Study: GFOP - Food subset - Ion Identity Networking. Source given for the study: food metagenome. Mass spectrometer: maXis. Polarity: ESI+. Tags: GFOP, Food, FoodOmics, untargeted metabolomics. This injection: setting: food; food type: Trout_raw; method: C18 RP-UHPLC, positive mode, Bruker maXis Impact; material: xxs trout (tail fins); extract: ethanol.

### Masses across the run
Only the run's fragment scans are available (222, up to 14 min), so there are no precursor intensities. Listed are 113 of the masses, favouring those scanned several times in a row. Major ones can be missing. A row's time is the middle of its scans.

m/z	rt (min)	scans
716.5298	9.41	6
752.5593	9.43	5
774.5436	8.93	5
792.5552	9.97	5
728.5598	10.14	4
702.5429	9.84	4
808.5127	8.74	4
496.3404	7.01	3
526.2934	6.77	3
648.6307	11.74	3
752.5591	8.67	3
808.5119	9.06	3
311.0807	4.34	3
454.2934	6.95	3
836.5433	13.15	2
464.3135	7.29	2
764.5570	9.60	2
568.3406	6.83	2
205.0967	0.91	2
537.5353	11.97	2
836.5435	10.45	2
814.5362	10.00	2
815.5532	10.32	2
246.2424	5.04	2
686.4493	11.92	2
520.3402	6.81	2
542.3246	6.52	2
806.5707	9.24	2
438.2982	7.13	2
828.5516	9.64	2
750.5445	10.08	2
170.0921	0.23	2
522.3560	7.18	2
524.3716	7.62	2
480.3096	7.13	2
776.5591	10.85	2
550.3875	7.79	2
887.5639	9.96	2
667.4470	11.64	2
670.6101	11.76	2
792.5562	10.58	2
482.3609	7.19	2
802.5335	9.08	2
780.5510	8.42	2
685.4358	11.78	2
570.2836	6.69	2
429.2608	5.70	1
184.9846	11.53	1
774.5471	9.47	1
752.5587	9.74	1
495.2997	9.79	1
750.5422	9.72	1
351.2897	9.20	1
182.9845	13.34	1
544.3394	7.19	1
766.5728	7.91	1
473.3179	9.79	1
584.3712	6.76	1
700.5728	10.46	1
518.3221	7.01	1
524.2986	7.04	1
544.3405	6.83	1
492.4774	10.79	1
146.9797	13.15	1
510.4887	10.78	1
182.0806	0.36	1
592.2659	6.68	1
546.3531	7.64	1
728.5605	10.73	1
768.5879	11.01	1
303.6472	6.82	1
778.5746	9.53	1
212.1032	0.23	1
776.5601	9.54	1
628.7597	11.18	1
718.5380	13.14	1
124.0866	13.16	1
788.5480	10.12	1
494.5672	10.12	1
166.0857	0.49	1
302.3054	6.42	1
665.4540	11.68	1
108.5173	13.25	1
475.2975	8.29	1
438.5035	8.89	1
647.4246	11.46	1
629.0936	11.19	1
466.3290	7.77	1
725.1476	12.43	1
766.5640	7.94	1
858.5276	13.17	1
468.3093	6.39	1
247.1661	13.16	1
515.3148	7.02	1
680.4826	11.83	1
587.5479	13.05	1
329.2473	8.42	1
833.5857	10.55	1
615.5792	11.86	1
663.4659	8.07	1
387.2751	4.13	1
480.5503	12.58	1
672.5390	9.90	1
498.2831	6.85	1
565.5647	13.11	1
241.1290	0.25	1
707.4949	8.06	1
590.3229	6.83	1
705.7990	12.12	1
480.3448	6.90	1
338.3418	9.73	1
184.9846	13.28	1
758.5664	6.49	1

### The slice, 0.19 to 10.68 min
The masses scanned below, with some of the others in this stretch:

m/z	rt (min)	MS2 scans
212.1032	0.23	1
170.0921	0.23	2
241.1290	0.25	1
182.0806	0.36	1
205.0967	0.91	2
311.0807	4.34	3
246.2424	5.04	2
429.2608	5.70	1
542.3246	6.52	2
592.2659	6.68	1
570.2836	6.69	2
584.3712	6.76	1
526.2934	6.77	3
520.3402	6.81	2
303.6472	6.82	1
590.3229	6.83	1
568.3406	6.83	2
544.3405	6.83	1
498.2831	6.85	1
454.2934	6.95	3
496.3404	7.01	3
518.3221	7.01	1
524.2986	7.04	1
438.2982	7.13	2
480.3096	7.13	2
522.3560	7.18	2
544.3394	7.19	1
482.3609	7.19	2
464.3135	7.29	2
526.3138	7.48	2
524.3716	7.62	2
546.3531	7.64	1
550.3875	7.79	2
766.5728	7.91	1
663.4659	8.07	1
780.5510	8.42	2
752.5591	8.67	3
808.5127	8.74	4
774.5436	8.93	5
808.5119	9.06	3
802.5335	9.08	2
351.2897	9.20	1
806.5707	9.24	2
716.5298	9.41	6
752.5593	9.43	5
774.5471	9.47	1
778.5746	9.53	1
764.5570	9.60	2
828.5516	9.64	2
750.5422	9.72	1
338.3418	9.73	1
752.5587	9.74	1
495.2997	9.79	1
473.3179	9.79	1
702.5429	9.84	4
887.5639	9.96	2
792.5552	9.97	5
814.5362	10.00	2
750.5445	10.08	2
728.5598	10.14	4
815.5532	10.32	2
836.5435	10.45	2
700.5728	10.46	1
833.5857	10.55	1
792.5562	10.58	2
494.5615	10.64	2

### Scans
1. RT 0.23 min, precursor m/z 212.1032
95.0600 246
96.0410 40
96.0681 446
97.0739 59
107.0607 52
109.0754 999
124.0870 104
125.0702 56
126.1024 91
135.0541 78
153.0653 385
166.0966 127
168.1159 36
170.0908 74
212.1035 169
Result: Likely N-Acetyl-3-methylhistidine, CC(=O)NC(Cc1cncn1C)C(=O)O (C9H13N3O3, [M+H]+). (p = 0.78). Likely class: Carboxylic acids and derivatives.
Candidates for C9H13N3O3 [M+H]+, with the chance of each: N-Acetyl-3-methylhistidine, CC(=O)NC(Cc1cncn1C)C(=O)O: 0.78; N-Acetyl-1-methyl-histidine, CC(=O)NC(Cc1cn(C)cn1)C(=O)O: 0.03; something else: 0.19
Peak assignments: m/z 212.1035 precursor; m/z 166.0966 C8H12N3O+ (loss of CH2O2); m/z 153.0653 C7H9N2O2+ (*C(Cc1cncn1C)C(=O)O); m/z 135.0541 C7H7N2O+ (loss of C2H7NO2); m/z 126.1024 C6H12N3+ (loss of C3H2O3); m/z 125.0702 C6H9N2O+ (loss of C3H5NO2); m/z 124.0870 C6H10N3+ (loss of C3H4O3); m/z 109.0754 C6H9N2+; m/z 107.0607 C6H7N2+; m/z 95.0600 C5H7N2+ (*Cc1cncn1C)

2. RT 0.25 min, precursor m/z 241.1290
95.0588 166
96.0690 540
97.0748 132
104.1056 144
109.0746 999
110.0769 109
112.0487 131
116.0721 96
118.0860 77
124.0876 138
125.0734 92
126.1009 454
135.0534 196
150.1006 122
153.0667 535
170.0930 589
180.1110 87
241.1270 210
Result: The ion is C10H17N4O3+. This scan alone may not settle the call.

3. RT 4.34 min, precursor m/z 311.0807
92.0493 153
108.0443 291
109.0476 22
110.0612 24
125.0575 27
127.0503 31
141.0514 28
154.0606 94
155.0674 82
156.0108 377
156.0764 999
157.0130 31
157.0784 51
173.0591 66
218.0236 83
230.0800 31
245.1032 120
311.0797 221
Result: Likely Sulfadimethoxine, COc1cc(NS(=O)(=O)c2ccc(N)cc2)nc(OC)n1 (C12H14N4O4S, [M+H]+). (p = 0.79). Likely class: Benzene and substituted derivatives.
Candidates for C12H14N4O4S [M+H]+, with the chance of each: Sulfadimethoxine, COc1cc(NS(=O)(=O)c2ccc(N)cc2)nc(OC)n1: 0.79; sulphamoprine, COc1cc(OC)nc(NS(=O)(=O)c2ccc(N)cc2)n1: 0.09; Sulfadoxine, COc1ncnc(NS(=O)(=O)c2ccc(N)cc2)c1OC: 0.05; something else: 0.07
Peak assignments: m/z 311.0797 precursor; m/z 245.1032 C12H13N4O2+ (loss of H2O2S); m/z 218.0236 C6H8N3O4S+ (*S(=O)(=O)Nc1cc(OC)nc(OC)n1); m/z 156.0764 C6H10N3O2+ (*Nc1cc(OC)nc(OC)n1); m/z 156.0108 C6H6NO2S+ (*S(=O)(=O)c1ccc(N)cc1); m/z 154.0606 C6H8N3O2+ (*Nc1cc(OC)nc(OC)n1); m/z 108.0443 C6H6NO+; m/z 92.0493 C6H6N+ (*c1ccc(N)cc1)

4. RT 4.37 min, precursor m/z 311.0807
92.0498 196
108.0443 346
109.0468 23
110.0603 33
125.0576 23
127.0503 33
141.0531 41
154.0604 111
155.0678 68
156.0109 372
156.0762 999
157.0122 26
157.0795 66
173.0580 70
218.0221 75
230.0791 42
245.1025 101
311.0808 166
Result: Likely Sulfadimethoxine, COc1cc(NS(=O)(=O)c2ccc(N)cc2)nc(OC)n1 (C12H14N4O4S, [M+H]+). (p = 0.79). Likely class: Benzene and substituted derivatives.
Candidates for C12H14N4O4S [M+H]+, with the chance of each: Sulfadimethoxine, COc1cc(NS(=O)(=O)c2ccc(N)cc2)nc(OC)n1: 0.79; sulphamoprine, COc1cc(OC)nc(NS(=O)(=O)c2ccc(N)cc2)n1: 0.09; Sulfadoxine, COc1ncnc(NS(=O)(=O)c2ccc(N)cc2)c1OC: 0.05; something else: 0.07
Peak assignments: m/z 311.0808 precursor; m/z 245.1025 C12H13N4O2+ (loss of H2O2S); m/z 218.0221 C6H8N3O4S+ (*S(=O)(=O)Nc1cc(OC)nc(OC)n1); m/z 156.0762 C6H10N3O2+ (*Nc1cc(OC)nc(OC)n1); m/z 156.0109 C6H6NO2S+ (*S(=O)(=O)c1ccc(N)cc1); m/z 154.0604 C6H8N3O2+ (*Nc1cc(OC)nc(OC)n1); m/z 108.0443 C6H6NO+; m/z 92.0498 C6H6N+ (*c1ccc(N)cc1)

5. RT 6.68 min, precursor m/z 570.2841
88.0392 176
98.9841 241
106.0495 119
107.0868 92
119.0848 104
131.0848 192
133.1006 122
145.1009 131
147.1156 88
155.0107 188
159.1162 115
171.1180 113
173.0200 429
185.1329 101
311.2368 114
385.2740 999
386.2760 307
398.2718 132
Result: Probably LPS 22:6, C28H44NO9P, as [M+H]+. (p = 0.86).
Peak assignments: m/z 385.2740 C25H37O3+; m/z 311.2368 C22H31O+; m/z 185.1329 C14H17+; m/z 173.0200 C3H10O6P+; m/z 159.1162 C12H15+; m/z 155.0107 C3H8O5P+; m/z 147.1156 C11H15+; m/z 145.1009 C11H13+; m/z 133.1006 C10H13+; m/z 131.0848 C10H11+; m/z 119.0848 C9H11+; m/z 106.0495 C3H8NO3+; m/z 98.9841 H4O4P+; m/z 88.0392 C3H6NO2+

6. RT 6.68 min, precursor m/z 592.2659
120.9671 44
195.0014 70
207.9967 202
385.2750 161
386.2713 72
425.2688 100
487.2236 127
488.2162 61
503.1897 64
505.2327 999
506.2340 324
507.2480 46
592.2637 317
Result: Appears at about the same time as scan 5, and together they fit one molecule, C28H44NO9P, as [M+H]+ there and [M+Na]+ here. Tentatively the lipid LPS 22:6 (C28H44NO9P, [M+Na]+). (p = 0.68).
Peak assignments: m/z 592.2637 precursor; m/z 425.2688 C27H37O4+; m/z 385.2750 C25H37O3+; m/z 207.9967 C3H8NNaO6P+; m/z 195.0014 C3H9NaO6P+

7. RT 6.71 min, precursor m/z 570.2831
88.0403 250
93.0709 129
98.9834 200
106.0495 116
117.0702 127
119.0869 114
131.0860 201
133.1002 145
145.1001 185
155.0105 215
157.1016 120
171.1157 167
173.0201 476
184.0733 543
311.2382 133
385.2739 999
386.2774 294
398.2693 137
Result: Probably LPS 22:6, C28H44NO9P, as [M+H]+. (p = 0.80).
Peak assignments: m/z 398.2693 C25H36NO3+; m/z 385.2739 C25H37O3+; m/z 311.2382 C22H31O+; m/z 173.0201 C3H10O6P+; m/z 171.1157 C13H15+; m/z 157.1016 C12H13+; m/z 155.0105 C3H8O5P+; m/z 145.1001 C11H13+; m/z 133.1002 C10H13+; m/z 131.0860 C10H11+; m/z 117.0702 C9H9+; m/z 106.0495 C3H8NO3+; m/z 98.9834 H4O4P+

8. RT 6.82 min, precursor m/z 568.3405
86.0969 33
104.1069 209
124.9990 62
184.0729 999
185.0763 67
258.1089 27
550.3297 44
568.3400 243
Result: LPC 22:6, C30H50NO7P, [M+H]+; lysophosphatidylcholine by its class-specific fragments.
Peak assignments: m/z 568.3400 precursor; m/z 550.3297 C30H49NO6P+ (loss of H2O); m/z 124.9990 C2H6O4P+; m/z 104.1069 C5H14NO+

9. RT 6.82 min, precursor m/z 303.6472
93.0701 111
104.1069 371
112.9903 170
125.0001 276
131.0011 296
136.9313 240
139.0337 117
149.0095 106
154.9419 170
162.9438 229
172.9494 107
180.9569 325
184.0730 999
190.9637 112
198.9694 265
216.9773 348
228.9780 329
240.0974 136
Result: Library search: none. No confident formula. By mass alone: 93.0701 C7H9+.

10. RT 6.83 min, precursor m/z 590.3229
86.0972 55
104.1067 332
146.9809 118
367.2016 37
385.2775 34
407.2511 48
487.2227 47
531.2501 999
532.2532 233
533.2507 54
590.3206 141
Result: Comes out with scan 8, and the two masses fit one molecule, C30H50NO7P, as [M+H]+ there and [M+Na]+ here. Tentatively the lipid LPC 22:6 (C30H50NO7P, [M+Na]+). (p = 0.63).
Peak assignments: m/z 590.3206 precursor; m/z 531.2501 C27H41NaO7P+ (loss of C3H9N); m/z 487.2227 C25H37NaO6P+; m/z 146.9809 C2H5NaO4P+; m/z 104.1067 C5H14NO+; m/z 86.0972 C5H12N+

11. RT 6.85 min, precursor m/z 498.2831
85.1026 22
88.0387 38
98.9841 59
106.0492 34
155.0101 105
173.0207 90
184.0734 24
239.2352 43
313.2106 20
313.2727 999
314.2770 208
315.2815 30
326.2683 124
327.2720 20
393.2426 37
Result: Probably LPS 16:0, C22H44NO9P, as [M+H]+. (p = 0.76).
Peak assignments: m/z 326.2683 C19H36NO3+; m/z 313.2727 C19H37O3+; m/z 239.2352 C16H31O+; m/z 173.0207 C3H10O6P+; m/z 155.0101 C3H8O5P+; m/z 98.9841 H4O4P+

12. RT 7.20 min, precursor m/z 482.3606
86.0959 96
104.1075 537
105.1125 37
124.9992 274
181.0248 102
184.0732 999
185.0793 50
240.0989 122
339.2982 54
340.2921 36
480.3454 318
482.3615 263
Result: Probably LPC O-16:0, C24H52NO6P, as [M+H]+. (p = 0.75).
Peak assignments: m/z 482.3615 precursor; m/z 240.0989 C8H19NO5P+; m/z 181.0248 C5H10O5P+; m/z 124.9992 C2H6O4P+; m/z 104.1075 C5H14NO+; m/z 86.0959 C5H12N+

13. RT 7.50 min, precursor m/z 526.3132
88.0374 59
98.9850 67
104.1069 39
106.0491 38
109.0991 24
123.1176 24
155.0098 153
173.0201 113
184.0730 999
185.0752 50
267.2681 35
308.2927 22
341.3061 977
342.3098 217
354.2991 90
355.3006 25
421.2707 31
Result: Tentatively the lipid LPS 18:0 (C24H48NO9P, [M+H]+). (p = 0.58).
Peak assignments: m/z 354.2991 C21H40NO3+; m/z 341.3061 C21H41O3+; m/z 173.0201 C3H10O6P+; m/z 155.0098 C3H8O5P+

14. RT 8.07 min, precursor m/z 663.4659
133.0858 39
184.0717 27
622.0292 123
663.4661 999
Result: Tentative composition C33H68NaO11+. This ion alone may not settle the call.

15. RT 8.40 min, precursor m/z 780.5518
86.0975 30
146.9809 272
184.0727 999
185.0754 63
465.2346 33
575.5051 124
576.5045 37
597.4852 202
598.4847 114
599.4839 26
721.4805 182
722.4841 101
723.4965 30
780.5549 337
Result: Tentative composition C42H80NNaO8P+. (p = 0.62). Likely class: Glycerophospholipids.
Peak assignments: m/z 780.5549 precursor; m/z 722.4841 C39H72NaO8P+•; m/z 721.4805 C39H71NaO8P+ (loss of C3H9N); m/z 146.9809 C2H5NaO4P+

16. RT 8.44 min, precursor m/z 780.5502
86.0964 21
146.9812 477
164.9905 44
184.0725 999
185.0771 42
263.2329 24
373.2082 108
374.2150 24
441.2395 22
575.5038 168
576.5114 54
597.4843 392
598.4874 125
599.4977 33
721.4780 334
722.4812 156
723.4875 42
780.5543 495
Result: Tentative composition C42H80NNaO8P+. (p = 0.62). Likely class: Glycerophospholipids.
Peak assignments: m/z 780.5543 precursor; m/z 721.4780 C39H71NaO8P+ (loss of C3H9N); m/z 575.5038 C37H67O4+; m/z 146.9812 C2H5NaO4P+

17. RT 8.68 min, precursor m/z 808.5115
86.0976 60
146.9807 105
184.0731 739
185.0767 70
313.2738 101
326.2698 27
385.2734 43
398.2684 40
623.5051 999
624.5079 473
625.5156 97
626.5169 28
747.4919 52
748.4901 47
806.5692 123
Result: The ion is C44H75NO10P+.

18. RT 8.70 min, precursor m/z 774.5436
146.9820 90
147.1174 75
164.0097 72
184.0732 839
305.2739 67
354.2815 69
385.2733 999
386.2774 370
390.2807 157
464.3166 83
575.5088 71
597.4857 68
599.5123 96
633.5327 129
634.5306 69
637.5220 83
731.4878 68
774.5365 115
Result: Probably PE O-38:5, C43H78NO7P, as [M+Na]+. This ion alone may not settle the call. (p = 0.74).
Peak assignments: m/z 774.5365 precursor; m/z 390.2807 C27H36NO+; m/z 385.2733 C25H37O3+; m/z 147.1174 C11H15+; m/z 146.9820 C2H5NaO4P+

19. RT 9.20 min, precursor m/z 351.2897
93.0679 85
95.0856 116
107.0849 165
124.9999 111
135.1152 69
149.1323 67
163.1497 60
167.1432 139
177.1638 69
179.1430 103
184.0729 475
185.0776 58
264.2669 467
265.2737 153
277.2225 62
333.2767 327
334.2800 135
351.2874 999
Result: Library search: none. No confident formula. By mass alone: 167.1432 C11H19O+, 149.1323 C11H17+, 107.0849 C8H11+, 95.0856 C7H11+.

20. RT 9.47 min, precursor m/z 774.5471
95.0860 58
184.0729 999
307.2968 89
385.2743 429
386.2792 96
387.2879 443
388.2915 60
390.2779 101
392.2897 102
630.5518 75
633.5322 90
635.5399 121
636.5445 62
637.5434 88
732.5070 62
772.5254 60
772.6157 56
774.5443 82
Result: Tentative composition C45H77NO7P+. (p = 0.59). Likely class: Glycerophospholipids.
Peak assignments: m/z 774.5443 precursor; m/z 635.5399 C43H71O3+; m/z 392.2897 C20H43NO4P+; m/z 387.2879 C25H39O3+; m/z 385.2743 C25H37O3+; m/z 95.0860 C7H11+

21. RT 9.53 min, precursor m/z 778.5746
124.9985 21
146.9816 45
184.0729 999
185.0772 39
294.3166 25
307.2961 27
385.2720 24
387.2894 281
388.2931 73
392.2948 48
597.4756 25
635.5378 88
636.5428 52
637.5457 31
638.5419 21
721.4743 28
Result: Tentative composition C45H81NO7P+.
Peak assignments: m/z 392.2948 C27H38NO+; m/z 387.2894 C25H39O3+

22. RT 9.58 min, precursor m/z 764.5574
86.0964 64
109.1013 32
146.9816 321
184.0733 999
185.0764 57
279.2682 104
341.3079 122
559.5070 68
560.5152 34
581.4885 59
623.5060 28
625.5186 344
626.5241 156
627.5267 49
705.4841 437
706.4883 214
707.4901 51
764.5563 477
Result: Tentative composition C42H80NNaO7P+. (p = 0.64).
Peak assignments: m/z 764.5563 precursor; m/z 705.4841 C39H71NaO7P+ (loss of C3H9N); m/z 341.3079 C24H39N+•; m/z 279.2682 C19H35O+; m/z 146.9816 C2H5NaO4P+; m/z 86.0964 C5H12N+

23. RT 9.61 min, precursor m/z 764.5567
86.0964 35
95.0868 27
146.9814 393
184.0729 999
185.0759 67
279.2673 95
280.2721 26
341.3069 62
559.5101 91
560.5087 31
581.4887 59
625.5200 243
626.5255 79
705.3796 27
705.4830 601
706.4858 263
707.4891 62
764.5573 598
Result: Tentative composition C42H80NNaO7P+. (p = 0.64).
Peak assignments: m/z 764.5573 precursor; m/z 705.4830 C39H71NaO7P+ (loss of C3H9N); m/z 625.5200 C41H69O4+; m/z 279.2673 C19H35O+; m/z 146.9814 C2H5NaO4P+

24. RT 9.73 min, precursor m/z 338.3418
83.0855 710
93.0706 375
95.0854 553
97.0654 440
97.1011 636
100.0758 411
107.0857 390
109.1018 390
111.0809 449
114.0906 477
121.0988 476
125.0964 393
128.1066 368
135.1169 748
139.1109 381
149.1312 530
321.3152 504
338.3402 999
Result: C22H44NO+; most likely C22H43NO as [M+H]+. No structure assigned. (p = 0.97). Likely class: Fatty Acyls.
Peak assignments: m/z 338.3402 precursor; m/z 321.3152 C22H41O+ (loss of NH3); m/z 149.1312 C11H17+; m/z 139.1109 C9H15O+; m/z 135.1169 C10H15+; m/z 128.1066 C7H14NO+; m/z 125.0964 C8H13O+; m/z 114.0906 C6H12NO+; m/z 111.0809 C7H11O+; m/z 109.1018 C8H13+; m/z 107.0857 C8H11+; m/z 100.0758 C5H10NO+; m/z 97.1011 C7H13+; m/z 97.0654 C6H9O+; m/z 95.0854 C7H11+; m/z 93.0706 C7H9+; m/z 83.0855 C6H11+

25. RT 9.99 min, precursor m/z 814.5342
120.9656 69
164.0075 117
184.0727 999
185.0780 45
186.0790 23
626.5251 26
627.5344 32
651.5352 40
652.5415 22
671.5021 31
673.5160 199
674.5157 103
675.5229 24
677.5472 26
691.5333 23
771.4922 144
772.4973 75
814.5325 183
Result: Tentative composition C45H78NNaO8P+. (p = 0.57).
Peak assignments: m/z 814.5325 precursor; m/z 771.4922 C43H73NaO8P+ (loss of C2H5N); m/z 674.5157 C44H68NO4+; m/z 164.0075 C2H8NNaO4P+

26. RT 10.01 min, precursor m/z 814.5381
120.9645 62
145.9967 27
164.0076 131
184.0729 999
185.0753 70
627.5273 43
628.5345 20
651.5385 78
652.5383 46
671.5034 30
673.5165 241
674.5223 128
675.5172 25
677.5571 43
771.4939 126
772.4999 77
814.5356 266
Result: Tentative composition C45H78NNaO8P+. (p = 0.78). Likely class: Glycerophospholipids.
Peak assignments: m/z 814.5356 precursor; m/z 771.4939 C43H73NaO8P+ (loss of C2H5N); m/z 164.0076 C2H8NNaO4P+

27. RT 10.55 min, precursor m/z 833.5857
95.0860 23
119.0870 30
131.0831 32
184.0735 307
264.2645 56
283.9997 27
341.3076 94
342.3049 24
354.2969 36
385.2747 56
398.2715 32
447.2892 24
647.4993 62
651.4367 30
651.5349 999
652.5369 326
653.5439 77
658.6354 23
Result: Tentative composition C47H82N2O8P+. This ion alone may not settle the call. (p = 0.62)

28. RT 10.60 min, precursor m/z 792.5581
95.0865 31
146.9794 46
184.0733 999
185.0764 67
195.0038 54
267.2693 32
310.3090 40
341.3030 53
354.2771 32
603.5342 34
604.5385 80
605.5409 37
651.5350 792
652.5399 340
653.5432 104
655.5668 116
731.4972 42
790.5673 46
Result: The ion is C45H79NO8P+. (p = 0.94). Likely class: Glycerophospholipids. This scan alone may not settle the call.
Peak assignments: m/z 731.4972 C43H72O7P+ (loss of C2H7NO); m/z 655.5668 C43H75O4+; m/z 651.5350 C43H71O4+; m/z 341.3030 C21H41O3+; m/z 310.3090 C20H40NO+; m/z 195.0038 C5H8O6P+

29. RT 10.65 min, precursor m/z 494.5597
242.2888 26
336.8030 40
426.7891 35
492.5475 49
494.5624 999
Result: Likely inorganic or metal-containing ion. (p = 0.65)

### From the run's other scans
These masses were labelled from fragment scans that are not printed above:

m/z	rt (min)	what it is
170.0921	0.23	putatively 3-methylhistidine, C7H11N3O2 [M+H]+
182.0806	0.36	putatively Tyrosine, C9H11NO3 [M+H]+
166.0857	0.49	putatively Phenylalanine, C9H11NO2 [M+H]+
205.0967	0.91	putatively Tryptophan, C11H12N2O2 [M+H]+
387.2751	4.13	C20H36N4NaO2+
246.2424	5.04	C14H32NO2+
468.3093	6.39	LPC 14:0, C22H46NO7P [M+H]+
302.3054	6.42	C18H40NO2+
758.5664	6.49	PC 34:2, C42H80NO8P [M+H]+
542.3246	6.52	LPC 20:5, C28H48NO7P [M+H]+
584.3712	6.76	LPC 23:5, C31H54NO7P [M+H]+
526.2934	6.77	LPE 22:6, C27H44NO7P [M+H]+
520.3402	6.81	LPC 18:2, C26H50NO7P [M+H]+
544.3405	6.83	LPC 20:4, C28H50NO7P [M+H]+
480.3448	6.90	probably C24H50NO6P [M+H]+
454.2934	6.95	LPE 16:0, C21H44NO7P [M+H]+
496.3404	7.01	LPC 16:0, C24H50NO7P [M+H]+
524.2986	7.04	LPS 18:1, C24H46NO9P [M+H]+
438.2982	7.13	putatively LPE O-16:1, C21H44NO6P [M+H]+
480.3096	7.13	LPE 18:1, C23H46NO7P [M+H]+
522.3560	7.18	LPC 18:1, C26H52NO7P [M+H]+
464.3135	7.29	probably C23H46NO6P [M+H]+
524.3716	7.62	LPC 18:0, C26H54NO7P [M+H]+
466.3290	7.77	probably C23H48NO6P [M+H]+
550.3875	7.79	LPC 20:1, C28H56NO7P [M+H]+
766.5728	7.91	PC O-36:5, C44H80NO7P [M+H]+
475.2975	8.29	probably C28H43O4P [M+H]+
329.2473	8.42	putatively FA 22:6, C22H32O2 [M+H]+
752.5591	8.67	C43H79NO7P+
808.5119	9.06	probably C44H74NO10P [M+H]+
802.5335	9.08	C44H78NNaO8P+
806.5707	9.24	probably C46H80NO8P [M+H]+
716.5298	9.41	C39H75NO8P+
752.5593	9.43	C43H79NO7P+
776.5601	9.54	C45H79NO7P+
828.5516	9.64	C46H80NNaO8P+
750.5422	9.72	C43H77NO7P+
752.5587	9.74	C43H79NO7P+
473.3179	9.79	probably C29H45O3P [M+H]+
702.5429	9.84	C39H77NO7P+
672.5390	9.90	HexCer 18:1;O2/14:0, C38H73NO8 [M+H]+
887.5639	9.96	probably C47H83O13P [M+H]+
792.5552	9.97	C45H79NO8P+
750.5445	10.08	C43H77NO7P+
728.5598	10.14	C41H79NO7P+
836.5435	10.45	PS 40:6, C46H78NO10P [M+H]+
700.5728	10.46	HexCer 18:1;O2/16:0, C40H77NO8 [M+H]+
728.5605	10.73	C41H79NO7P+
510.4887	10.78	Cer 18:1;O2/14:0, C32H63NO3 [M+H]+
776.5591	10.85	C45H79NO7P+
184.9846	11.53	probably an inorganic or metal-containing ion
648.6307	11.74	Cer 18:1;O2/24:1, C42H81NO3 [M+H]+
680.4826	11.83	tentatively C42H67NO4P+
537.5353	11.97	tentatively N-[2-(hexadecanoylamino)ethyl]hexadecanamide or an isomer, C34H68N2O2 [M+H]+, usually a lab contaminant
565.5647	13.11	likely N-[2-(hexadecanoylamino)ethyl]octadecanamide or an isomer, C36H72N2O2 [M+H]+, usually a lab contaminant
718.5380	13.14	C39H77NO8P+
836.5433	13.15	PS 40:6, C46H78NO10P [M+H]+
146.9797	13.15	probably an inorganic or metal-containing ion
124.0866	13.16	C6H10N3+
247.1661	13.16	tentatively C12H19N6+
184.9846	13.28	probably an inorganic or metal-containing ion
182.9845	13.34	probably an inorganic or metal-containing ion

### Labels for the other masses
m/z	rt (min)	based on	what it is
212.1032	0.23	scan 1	likely N-Acetyl-3-methylhistidine, C9H13N3O3 [M+H]+
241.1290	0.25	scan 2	probably C10H17N4O3+
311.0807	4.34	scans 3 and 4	likely Sulfadimethoxine, C12H14N4O4S [M+H]+, often an added standard
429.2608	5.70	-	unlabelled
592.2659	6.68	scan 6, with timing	probably [M+Na]+ of the molecule that gives 570.2836 (likely LPS 22:6)
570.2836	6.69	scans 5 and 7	likely LPS 22:6, C28H44NO9P [M+H]+
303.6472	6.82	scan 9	unlabelled
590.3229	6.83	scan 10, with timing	probably [M+Na]+ of the molecule that gives 568.3406 (LPC 22:6)
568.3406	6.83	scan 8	LPC 22:6, C30H50NO7P [M+H]+
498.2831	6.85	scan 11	likely LPS 16:0, C22H44NO9P [M+H]+
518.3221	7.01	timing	probably [M+Na]+ of the molecule that gives 496.3404 (LPC 16:0)
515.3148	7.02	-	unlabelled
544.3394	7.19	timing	probably [M+Na]+ of the molecule that gives 522.3560 (LPC 18:1)
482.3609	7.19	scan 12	likely LPC O-16:0, C24H52NO6P [M+H]+
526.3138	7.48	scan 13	tentatively LPS 18:0, C24H48NO9P [M+H]+
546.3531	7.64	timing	probably [M+Na]+ of the molecule that gives 524.3716 (LPC 18:0)
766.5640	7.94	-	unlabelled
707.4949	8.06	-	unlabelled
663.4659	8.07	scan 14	tentatively C33H68NaO11+
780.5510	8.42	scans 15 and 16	tentatively C42H80NNaO8P+
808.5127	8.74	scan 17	probably C44H75NO10P+
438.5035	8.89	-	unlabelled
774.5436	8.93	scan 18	likely PE O-38:5, C43H78NO7P [M+Na]+
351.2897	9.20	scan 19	unlabelled
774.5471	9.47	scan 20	tentatively C45H77NO7P+
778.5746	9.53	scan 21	tentatively C45H81NO7P+
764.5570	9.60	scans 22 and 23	tentatively C42H80NNaO7P+
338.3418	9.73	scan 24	probably C22H43NO [M+H]+
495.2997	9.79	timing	probably [M+Na]+ of the molecule that gives 473.3179 (C29H45O3P)
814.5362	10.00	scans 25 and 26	tentatively C45H78NNaO8P+
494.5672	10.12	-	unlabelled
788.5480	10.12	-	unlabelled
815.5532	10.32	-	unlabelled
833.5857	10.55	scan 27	tentatively C47H82N2O8P+
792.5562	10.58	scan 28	probably C45H79NO8P+
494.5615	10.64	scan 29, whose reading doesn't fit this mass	unlabelled
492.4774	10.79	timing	probably [M+H-H2O]+ of the molecule that gives 510.4887 (Cer 18:1;O2/14:0)
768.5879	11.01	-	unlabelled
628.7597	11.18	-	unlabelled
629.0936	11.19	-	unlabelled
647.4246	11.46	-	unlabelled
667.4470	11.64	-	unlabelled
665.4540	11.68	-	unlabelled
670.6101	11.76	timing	probably [M+Na]+ of the molecule that gives 648.6307 (Cer 18:1;O2/24:1)
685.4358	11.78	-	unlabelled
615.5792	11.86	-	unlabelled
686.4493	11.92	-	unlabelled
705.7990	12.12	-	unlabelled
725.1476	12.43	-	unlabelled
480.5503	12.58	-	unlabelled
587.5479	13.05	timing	probably [M+Na]+ of the molecule that gives 565.5647 (likely N-[2-(hexadecanoylamino)ethyl]octadecanamide or an isomer), usually a lab contaminant
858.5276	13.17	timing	probably [M+Na]+ of the molecule that gives 836.5433 (PS 40:6)
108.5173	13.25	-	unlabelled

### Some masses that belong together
- At 6.69 min, 2 masses probably come from one molecule, likely LPS 22:6 (C28H44NO9P): 570.2836 [M+H]+ and 592.2659 [M+Na]+.
- At 6.83 min, 2 masses probably come from one molecule, LPC 22:6 (C30H50NO7P): 568.3406 [M+H]+ and 590.3229 [M+Na]+.
- At 7.01 min, 2 masses probably come from one molecule, LPC 16:0 (C24H50NO7P): 496.3404 [M+H]+ and 518.3221 [M+Na]+.
- At 7.18 min, 2 masses probably come from one molecule, LPC 18:1 (C26H52NO7P): 522.3560 [M+H]+ and 544.3394 [M+Na]+.
- At 7.62 min, 2 masses probably come from one molecule, LPC 18:0 (C26H54NO7P): 524.3716 [M+H]+ and 546.3531 [M+Na]+.
- At 9.79 min, 2 masses probably come from one molecule, C29H45O3P: 473.3179 [M+H]+ and 495.2997 [M+Na]+.
- At 10.78 min, 2 masses probably come from one molecule, Cer 18:1;O2/14:0 (C32H63NO3): 510.4887 [M+H]+ and 492.4774 [M+H-H2O]+.
- At 11.74 min, 2 masses probably come from one molecule, Cer 18:1;O2/24:1 (C42H81NO3): 648.6307 [M+H]+ and 670.6101 [M+Na]+.
- At 13.11 min, 2 masses probably come from one molecule, likely N-[2-(hexadecanoylamino)ethyl]octadecanamide or an isomer (C36H72N2O2), usually a lab contaminant: 565.5647 [M+H]+ and 587.5479 [M+Na]+.
- At 13.15 min, 2 masses probably come from one molecule, PS 40:6 (C46H78NO10P): 836.5433 [M+H]+ and 858.5276 [M+Na]+.